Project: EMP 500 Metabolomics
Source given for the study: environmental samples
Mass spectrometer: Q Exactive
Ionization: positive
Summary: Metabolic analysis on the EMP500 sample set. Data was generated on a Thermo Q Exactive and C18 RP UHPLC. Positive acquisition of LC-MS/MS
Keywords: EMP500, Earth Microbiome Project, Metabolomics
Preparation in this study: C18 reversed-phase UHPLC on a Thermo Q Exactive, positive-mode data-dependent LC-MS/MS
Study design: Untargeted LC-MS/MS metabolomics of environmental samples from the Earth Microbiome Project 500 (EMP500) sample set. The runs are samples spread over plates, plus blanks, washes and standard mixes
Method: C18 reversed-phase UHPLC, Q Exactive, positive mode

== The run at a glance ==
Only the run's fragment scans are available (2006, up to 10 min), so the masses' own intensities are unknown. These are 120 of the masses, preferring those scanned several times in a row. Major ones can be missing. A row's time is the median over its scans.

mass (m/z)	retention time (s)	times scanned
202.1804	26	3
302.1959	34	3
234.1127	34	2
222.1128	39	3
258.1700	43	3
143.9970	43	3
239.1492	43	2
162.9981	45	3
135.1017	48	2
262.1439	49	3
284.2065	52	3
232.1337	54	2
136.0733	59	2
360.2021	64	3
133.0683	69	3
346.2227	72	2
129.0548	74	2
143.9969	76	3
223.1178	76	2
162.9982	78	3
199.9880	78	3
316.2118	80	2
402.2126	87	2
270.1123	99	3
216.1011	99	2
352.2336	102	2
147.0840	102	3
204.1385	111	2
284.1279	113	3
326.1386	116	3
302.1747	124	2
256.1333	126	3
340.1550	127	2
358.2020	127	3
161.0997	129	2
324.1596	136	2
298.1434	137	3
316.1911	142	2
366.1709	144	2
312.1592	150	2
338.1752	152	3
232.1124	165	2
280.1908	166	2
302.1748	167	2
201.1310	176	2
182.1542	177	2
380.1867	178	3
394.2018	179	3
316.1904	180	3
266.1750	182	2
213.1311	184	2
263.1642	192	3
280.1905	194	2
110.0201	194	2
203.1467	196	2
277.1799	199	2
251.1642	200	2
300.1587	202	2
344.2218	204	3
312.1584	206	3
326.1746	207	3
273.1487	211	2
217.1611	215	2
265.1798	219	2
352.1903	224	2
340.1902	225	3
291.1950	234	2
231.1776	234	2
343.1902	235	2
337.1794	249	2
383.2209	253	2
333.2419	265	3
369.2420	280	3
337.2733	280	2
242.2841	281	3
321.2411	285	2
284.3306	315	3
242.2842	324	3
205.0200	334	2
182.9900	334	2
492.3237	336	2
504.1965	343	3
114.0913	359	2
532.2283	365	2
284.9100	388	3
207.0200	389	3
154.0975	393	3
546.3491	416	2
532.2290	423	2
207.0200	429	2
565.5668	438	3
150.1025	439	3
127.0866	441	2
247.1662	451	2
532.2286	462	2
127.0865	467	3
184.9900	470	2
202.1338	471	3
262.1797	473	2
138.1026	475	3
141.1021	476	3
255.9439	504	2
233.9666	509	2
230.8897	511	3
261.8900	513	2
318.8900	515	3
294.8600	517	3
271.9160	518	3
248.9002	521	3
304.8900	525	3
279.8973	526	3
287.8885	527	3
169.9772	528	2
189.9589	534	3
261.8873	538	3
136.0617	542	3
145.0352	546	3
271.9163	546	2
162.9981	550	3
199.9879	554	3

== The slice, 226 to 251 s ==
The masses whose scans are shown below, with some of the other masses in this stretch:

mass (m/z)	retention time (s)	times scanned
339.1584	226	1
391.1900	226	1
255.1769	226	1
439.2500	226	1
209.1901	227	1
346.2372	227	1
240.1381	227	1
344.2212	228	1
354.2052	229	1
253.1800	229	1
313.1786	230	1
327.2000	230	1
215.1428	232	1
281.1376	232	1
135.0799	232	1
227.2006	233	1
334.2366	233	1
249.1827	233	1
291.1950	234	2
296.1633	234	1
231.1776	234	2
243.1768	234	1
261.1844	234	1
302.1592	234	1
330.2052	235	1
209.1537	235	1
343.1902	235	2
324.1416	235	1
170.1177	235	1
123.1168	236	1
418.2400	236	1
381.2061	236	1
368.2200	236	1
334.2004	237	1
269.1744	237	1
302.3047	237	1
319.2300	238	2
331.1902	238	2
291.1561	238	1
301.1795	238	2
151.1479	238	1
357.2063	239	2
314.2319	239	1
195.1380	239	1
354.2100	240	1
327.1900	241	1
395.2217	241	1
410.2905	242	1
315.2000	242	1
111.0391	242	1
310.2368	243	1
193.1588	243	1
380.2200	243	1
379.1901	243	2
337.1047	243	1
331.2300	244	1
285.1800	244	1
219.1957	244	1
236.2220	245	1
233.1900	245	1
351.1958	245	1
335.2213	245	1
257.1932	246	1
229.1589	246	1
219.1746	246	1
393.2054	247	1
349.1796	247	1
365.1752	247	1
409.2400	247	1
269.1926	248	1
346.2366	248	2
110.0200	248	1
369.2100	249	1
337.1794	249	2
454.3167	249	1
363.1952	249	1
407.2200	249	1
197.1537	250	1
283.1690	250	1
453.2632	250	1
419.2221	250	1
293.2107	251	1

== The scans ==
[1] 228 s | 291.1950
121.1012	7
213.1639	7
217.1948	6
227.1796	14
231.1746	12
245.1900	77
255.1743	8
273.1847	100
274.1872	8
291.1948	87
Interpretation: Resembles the [M+H]+ spectrum of Terrecyclic Acid (C=C1C(=O)CC2C3CCC(C(=O)O)C12CC3(C)C, m/z 249.1485); the precursor differs by +C3H6. That gives C18H26O3 ([M+H]+). Treat the relationship as a lead only.
Peaks: 121.1012 C9H13+ | 213.1639 C16H21+ | 217.1948 C16H25+ | 227.1796 C17H23+ | 231.1746 C16H23O+ | 245.1900 C17H25O+ | 255.1743 C18H23O+ | 273.1847 C18H25O2+ | 291.1948 precursor

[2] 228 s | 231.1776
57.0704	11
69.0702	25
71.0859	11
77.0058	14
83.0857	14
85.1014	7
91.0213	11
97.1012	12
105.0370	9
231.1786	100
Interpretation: C13H27OS+; most likely C13H26OS as [M+H]+. No structure assigned.
Peaks: 57.0704 C4H9+ | 69.0702 C5H9+ | 71.0859 C5H11+ | 77.0058 C2H5OS+ | 83.0857 C6H11+ | 85.1014 C6H13+ | 91.0213 C3H7OS+ | 97.1012 C7H13+ | 105.0370 C4H9OS+ | 231.1786 precursor
Chance of each structure for C13H26OS [M+H]+: 1-sulfinyltridecane, CCCCCCCCCCCCC=S=O (0.10) | none of these (0.90)

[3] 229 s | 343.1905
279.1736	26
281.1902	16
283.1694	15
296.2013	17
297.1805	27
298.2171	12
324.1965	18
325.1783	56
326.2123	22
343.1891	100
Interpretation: Best ion formula, uncertain: C21H27O4+.
Peaks: 279.1736 C20H23O+ | 281.1902 C20H25O+ | 283.1694 C19H23O2+ | 325.1783 C21H25O3+ | 343.1891 precursor

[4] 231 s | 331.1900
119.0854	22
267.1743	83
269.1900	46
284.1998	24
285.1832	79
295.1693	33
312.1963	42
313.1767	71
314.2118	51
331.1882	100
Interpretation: Losses from the precursor: 2 H2O to 295.1693, CH2O2 + H2O to 267.1743. Small ions: 119.0854 C9H11+. No formula scored well. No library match.

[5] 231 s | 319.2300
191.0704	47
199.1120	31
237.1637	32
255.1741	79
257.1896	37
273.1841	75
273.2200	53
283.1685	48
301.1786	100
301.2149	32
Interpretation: No formula scored well. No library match.

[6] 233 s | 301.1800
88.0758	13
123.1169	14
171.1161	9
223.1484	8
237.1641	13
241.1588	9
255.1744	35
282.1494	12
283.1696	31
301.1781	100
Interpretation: Composition C19H25O3+; not identified further.
Peaks: 123.1169 C9H15+ | 171.1161 C13H15+ | 223.1484 C17H19+ | 237.1641 C18H21+ | 241.1588 C17H21O+ | 255.1744 C18H23O+ | 283.1696 C19H23O2+ | 301.1781 precursor

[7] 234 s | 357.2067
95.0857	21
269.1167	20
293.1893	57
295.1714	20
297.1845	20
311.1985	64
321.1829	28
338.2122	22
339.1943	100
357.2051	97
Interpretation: Composition C22H29O4+; not identified further.
Peaks: 95.0857 C7H11+ | 269.1167 C17H17O3+ | 293.1893 C21H25O+ | 295.1714 C20H23O2+ | 297.1845 C20H25O2+ | 339.1943 C22H27O3+ | 357.2051 precursor

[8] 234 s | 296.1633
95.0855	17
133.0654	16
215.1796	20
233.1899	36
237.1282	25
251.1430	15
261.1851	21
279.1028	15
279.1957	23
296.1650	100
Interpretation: Losses from the precursor: CH3NO to 251.1430. Small ions: 95.0855 C7H11+. No formula scored well. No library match.

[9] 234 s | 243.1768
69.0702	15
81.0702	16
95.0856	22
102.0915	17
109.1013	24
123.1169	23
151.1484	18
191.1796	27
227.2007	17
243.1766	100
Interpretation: Best ion formula, uncertain: C14H27OS+. This scan alone may not settle the call.
Peaks: 69.0702 C5H9+ | 81.0702 C6H9+ | 95.0856 C7H11+ | 109.1013 C8H13+ | 123.1169 C9H15+ | 151.1484 C11H19+ | 191.1796 C14H23+ | 243.1766 precursor

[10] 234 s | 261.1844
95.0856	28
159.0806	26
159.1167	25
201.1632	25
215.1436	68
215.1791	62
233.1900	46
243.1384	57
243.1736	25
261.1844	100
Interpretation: C17H25O2+; most likely C17H24O2 as [M+H]+. No structure assigned.
Peaks: 95.0856 C7H11+ | 159.0806 C11H11O+ | 159.1167 C12H15+ | 201.1632 C15H21+ | 215.1436 C15H19O+ | 215.1791 C16H23+ | 233.1900 C16H25O+ | 243.1736 C17H23O+ | 261.1844 precursor

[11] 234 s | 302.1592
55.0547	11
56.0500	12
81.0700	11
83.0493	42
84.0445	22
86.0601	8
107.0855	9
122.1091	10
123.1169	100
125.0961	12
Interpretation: Composition C14H24NO6+; not identified further.
Peaks: 55.0547 C4H7+ | 56.0500 C3H6N+ | 81.0700 C6H9+ | 83.0493 C5H7O+ | 84.0445 C4H6NO+ | 86.0601 C4H8NO+ | 107.0855 C8H11+ | 123.1169 C9H15+ | 125.0961 C8H13O+

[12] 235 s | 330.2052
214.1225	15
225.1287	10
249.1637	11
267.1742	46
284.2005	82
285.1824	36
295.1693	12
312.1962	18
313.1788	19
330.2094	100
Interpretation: Losses from the precursor: NH3 to 313.1788, H2O to 312.1962, H2O + NH3 to 295.1693, CH2O2 to 284.2005. No formula scored well. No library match.

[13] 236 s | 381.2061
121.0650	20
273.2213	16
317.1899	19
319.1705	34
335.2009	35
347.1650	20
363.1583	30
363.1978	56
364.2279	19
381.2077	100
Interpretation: Composition C24H29O4+; not identified further.
Peaks: 121.0650 C8H9O+ | 317.1899 C23H25O+ | 319.1705 C22H23O2+ | 335.2009 C23H27O2+ | 347.1650 C23H23O3+ | 363.1978 C24H27O3+ | 381.2077 precursor

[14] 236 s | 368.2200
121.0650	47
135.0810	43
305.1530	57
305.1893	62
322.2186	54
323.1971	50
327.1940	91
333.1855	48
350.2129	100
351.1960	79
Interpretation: Losses from the precursor: CH3NO to 323.1971. Tentative formulas, best first: C23H30NO3+ 0.75. Top candidate: [M+H]+ of C23H29NO3. Assuming C23H30NO3+: peaks explained: 351.1960 C23H27O3+, 350.2129 C23H28NO2+, 333.1855 C23H25O2+, 327.1940 C21H27O3+, 322.2186 C22H28NO+, 305.1893 C22H25O+, 305.1530 C21H21O2+, 135.0810 C9H11O+, 121.0650 C8H9O+. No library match.

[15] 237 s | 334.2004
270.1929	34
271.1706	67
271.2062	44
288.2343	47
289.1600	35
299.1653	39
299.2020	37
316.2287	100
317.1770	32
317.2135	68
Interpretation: Best ion formula, uncertain: C19H28NO4+.

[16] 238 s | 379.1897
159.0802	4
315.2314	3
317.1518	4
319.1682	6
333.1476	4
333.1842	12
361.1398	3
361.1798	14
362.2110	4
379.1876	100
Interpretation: Losses from the precursor: H2O to 361.1798, CH2O2 to 333.1842, C2H6O to 333.1476, C2H4O2 to 319.1682. Tentative formulas, best first: C16H31N2O6S+ 0.42. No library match.

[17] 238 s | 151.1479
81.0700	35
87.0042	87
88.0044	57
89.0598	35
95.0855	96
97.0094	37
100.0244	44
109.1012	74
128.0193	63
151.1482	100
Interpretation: Composition C11H19+; not identified further. This scan alone may not settle the call. Some main peaks are unassigned, so the spectrum may be mixed.

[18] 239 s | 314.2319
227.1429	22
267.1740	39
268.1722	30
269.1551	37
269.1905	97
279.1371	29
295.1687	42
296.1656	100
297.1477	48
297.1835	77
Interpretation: Composition C17H32NO4+; not identified further. This scan alone may not settle the call.

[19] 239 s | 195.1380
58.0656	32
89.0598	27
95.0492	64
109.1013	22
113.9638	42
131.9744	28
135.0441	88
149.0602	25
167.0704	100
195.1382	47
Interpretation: Composition C12H19O2+; not identified further.

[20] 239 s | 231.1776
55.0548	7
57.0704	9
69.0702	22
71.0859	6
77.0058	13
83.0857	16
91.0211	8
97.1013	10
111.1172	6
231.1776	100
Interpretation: C13H27OS+; most likely C13H26OS as [M+H]+. No structure assigned.
Peaks: 55.0548 C4H7+ | 57.0704 C4H9+ | 69.0702 C5H9+ | 71.0859 C5H11+ | 77.0058 C2H5OS+ | 83.0857 C6H11+ | 91.0211 C3H7OS+ | 97.1013 C7H13+ | 111.1172 C8H15+ | 231.1776 precursor
Chance of each structure for C13H26OS [M+H]+: 1-sulfinyltridecane, CCCCCCCCCCCCC=S=O (0.11) | none of these (0.89)

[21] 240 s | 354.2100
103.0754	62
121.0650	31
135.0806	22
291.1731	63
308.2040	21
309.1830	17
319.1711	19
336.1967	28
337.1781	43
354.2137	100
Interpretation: Losses from the precursor: CH2O2 to 308.2040. No formula scored well. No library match.

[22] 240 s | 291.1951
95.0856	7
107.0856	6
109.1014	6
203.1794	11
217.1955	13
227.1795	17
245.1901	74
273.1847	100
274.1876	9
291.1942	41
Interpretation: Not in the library, but it fragments like Terrecyclic Acid (C=C1C(=O)CC2C3CCC(C(=O)O)C12CC3(C)C) offset by +42.0470 = +C3H6. Likely C18H26O3, observed as [M+H]+. The link is tentative.
Peaks: 95.0856 C7H11+ | 107.0856 C8H11+ | 203.1794 C15H23+ | 217.1955 C16H25+ | 227.1795 C17H23+ | 245.1901 C17H25O+ | 273.1847 C18H25O2+ | 291.1942 precursor

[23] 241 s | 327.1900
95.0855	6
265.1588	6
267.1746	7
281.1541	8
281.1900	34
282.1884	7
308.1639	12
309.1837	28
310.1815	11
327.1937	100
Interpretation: Small ions: 95.0855 C7H11+. No formula scored well. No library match.

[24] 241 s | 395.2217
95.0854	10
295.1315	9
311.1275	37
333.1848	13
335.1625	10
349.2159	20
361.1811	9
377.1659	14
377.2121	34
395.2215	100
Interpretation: Best ion formula, uncertain: C25H31O4+.
Peaks: 95.0854 C7H11+ | 295.1315 C19H19O3+ | 311.1275 C19H19O4+ | 333.1848 C23H25O2+ | 335.1625 C22H23O3+ | 349.2159 C24H29O2+ | 361.1811 C24H25O3+ | 377.2121 C25H29O3+ | 395.2215 precursor

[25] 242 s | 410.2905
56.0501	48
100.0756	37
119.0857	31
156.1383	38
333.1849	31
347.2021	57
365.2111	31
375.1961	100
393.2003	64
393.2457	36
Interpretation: Best ion formula, uncertain: C23H40NO5+.

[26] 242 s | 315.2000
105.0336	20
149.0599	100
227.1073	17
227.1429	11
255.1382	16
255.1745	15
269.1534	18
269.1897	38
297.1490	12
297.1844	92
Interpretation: Likely calcium adduct ion: CaC16H34NCl+.

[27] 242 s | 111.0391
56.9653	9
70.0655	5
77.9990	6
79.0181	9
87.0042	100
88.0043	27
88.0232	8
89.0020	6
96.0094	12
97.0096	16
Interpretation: No formula scored well. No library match.

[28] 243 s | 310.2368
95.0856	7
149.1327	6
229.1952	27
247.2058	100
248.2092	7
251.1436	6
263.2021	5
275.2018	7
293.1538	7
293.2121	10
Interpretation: C18H32NO3+; most likely C18H28O3 as [M+NH4]+. No structure assigned.
Peaks: 95.0856 C7H11+ | 149.1327 C11H17+ | 229.1952 C17H25+ | 247.2058 C17H27O+ | 263.2021 C17H27O2+ | 275.2018 C18H27O2+ | 293.2121 C18H29O3+
Chance of each structure for C18H28O3 [M+NH4]+: Platencin SL2, C=C1CCC2C(C)(C(=O)O)CCCC2(C)C1CCC(C)=O (0.29) | CC(=O)CCC1(C)C(C)CCC2C3(C)CCCC21OC3=O (0.14) | CC(=O)CCC1(C)C2=CCCC(C)(C(=O)O)C2CCC1C (0.11) | CC1(C)CCCC2(C)C1CCC1(C(=O)O)CC(=O)CCC12 (0.03) | none of these (0.43)

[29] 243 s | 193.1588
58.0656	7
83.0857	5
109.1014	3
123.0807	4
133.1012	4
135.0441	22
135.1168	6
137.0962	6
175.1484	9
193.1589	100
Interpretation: C13H21O+; most likely C13H20O as [M+H]+. No structure assigned.
Peaks: 83.0857 C6H11+ | 109.1014 C8H13+ | 123.0807 C8H11O+ | 133.1012 C10H13+ | 135.1168 C10H15+ | 137.0962 C9H13O+ | 175.1484 C13H19+ | 193.1589 precursor

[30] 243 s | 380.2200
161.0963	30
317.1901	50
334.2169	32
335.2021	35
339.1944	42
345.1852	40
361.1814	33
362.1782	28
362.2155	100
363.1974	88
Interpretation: No formula scored well. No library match.

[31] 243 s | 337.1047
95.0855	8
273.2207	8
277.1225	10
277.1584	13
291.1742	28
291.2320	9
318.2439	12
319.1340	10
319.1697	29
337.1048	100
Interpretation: Best ion formula, uncertain: C18H18NaO5+. This scan alone may not settle the call.

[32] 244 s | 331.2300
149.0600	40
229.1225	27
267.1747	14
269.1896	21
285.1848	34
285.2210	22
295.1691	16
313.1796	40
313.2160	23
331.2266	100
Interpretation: No formula scored well. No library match.

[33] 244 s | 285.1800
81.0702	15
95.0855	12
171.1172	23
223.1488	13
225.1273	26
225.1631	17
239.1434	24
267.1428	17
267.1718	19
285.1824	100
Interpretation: Small ions: 95.0855 C7H11+, 81.0702 C6H9+. No formula scored well. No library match.

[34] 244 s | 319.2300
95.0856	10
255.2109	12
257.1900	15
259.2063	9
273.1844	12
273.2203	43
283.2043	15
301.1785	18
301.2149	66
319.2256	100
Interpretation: Small ions: 95.0856 C7H11+. No formula scored well. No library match.

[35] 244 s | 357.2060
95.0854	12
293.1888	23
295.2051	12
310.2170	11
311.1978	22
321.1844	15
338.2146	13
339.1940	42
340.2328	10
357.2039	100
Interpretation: Composition C22H29O4+; not identified further.
Peaks: 95.0854 C7H11+ | 293.1888 C21H25O+ | 295.2051 C21H27O+ | 321.1844 C22H25O2+ | 339.1940 C22H27O3+ | 357.2039 precursor

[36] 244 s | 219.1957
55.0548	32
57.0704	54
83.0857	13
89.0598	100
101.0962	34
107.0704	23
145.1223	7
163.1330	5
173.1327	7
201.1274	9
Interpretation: Composition C12H27O3+; not identified further. Likely class: Organooxygen compounds.
Peaks: 55.0548 C4H7+ | 57.0704 C4H9+ | 83.0857 C6H11+ | 101.0962 C6H13O+ | 107.0704 C4H11O3+ | 145.1223 C8H17O2+ | 163.1330 C8H19O3+

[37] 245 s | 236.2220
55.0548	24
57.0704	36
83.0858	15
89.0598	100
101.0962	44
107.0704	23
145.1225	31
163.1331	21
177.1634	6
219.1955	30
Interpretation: Likely 1-[2-(2-butoxyethoxy)ethoxy]butane, CCCCOCCOCCOCCCC (C12H26O3, [M+NH4]+). Likely class: Organooxygen compounds.
Peaks: 55.0548 C4H7+ | 57.0704 C4H9+ (*CCCC) | 83.0858 C6H11+ | 101.0962 C6H13O+ (*CCOCCCC) | 107.0704 C4H11O3+ | 163.1331 C8H19O3+ (*OCCOCCOCCCC) | 219.1955 C12H27O3+
Chance of each structure for C12H26O3 [M+NH4]+: 1-[2-(2-butoxyethoxy)ethoxy]butane, CCCCOCCOCCOCCCC (0.76) | none of these (0.24)

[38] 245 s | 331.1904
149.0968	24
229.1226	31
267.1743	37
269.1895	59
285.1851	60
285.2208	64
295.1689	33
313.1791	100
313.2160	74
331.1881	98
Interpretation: C20H27O4+; most likely C20H26O4 as [M+H]+. No structure assigned.
Peaks: 149.0968 C10H13O+ | 229.1226 C15H17O2+ | 267.1743 C19H23O+ | 269.1895 C19H25O+ | 285.1851 C19H25O2+ | 295.1689 C20H23O2+ | 313.1791 C20H25O3+ | 331.1881 precursor

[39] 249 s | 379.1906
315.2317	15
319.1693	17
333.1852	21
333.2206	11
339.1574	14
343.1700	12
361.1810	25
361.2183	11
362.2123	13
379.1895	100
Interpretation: Composition C24H27O4+; not identified further.
Peaks: 319.1693 C22H23O2+ | 333.1852 C23H25O2+ | 339.1574 C21H23O4+ | 343.1700 C24H23O2+ | 361.1810 C24H25O3+ | 379.1895 precursor

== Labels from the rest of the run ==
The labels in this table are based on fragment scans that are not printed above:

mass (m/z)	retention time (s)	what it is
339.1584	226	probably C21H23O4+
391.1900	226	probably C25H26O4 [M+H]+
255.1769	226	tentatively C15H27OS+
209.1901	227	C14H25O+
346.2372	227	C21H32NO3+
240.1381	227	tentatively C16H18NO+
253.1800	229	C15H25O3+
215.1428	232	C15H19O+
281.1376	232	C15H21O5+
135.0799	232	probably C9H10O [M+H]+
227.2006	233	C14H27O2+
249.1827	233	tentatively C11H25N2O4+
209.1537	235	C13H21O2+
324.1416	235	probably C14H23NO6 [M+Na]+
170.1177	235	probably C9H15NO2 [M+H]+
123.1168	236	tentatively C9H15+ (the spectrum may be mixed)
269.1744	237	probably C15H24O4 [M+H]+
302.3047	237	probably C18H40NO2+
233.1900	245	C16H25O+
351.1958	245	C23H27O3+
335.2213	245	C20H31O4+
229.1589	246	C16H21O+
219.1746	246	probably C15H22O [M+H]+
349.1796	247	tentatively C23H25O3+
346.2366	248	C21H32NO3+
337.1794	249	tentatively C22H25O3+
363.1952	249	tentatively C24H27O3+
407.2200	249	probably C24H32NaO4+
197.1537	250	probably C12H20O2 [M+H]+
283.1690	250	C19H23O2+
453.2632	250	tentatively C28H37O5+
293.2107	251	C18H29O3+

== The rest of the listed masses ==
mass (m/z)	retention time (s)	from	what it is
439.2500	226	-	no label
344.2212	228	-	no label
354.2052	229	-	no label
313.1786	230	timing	probably [M+Na]+ of the molecule that gives 291.1950 (C18H26O3)
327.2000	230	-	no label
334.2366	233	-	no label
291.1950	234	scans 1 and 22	probably C18H26O3 [M+H]+
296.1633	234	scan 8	no label
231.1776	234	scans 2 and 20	probably C13H26OS [M+H]+
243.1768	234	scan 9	tentatively C14H27OS+
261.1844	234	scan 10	probably C17H24O2 [M+H]+
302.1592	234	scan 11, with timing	probably [M+H]+ of the molecule that gives 324.1416 (C14H23NO6)
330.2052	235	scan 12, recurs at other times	no label (perhaps background, or a peak's tail)
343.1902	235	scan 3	tentatively C21H27O4+
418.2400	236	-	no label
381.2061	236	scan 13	C24H29O4+
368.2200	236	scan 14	no label
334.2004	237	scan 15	tentatively C19H28NO4+
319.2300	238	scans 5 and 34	no label
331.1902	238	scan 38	probably C20H26O4 [M+H]+
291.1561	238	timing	probably [M+Na]+ of the molecule that gives 269.1744 (C15H24O4)
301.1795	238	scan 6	C19H25O3+
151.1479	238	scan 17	probably C11H19+ (the spectrum may be mixed)
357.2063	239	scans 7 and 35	C22H29O4+
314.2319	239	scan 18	probably C17H32NO4+
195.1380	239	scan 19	probably C12H19O2+
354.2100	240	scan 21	no label
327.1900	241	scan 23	no label
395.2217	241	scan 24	tentatively C25H31O4+
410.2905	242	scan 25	tentatively C23H40NO5+
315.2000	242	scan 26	probably a calcium adduct ion
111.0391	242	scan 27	no label
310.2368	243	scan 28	probably C18H28O3 [M+NH4]+
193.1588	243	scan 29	probably C13H20O [M+H]+
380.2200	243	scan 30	no label
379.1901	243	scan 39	C24H27O4+
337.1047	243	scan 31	tentatively C18H18NaO5+
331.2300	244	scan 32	no label
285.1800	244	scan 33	no label
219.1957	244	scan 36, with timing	probably [M+H]+ of the molecule that gives 236.2220 (likely 1-[2-(2-butoxyethoxy)ethoxy]butane), usually a lab contaminant
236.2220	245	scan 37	likely 1-[2-(2-butoxyethoxy)ethoxy]butane, C12H26O3 [M+NH4]+, usually a lab contaminant
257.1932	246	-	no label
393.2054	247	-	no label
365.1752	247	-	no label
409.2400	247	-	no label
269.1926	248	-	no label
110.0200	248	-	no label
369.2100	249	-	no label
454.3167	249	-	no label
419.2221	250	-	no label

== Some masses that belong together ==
- At 234 s, 2 masses probably come from one molecule, C18H26O3: 291.1950 [M+H]+ and 313.1786 [M+Na]+.
- At 235 s, 2 masses probably come from one molecule, C14H23NO6: 324.1416 [M+Na]+ and 302.1592 [M+H]+.
- At 237 s, 2 masses probably come from one molecule, C15H24O4: 269.1744 [M+H]+ and 291.1561 [M+Na]+.
- At 245 s, 2 masses probably come from one molecule, likely 1-[2-(2-butoxyethoxy)ethoxy]butane (C12H26O3), usually a lab contaminant: 236.2220 [M+NH4]+ and 219.1957 [M+H]+.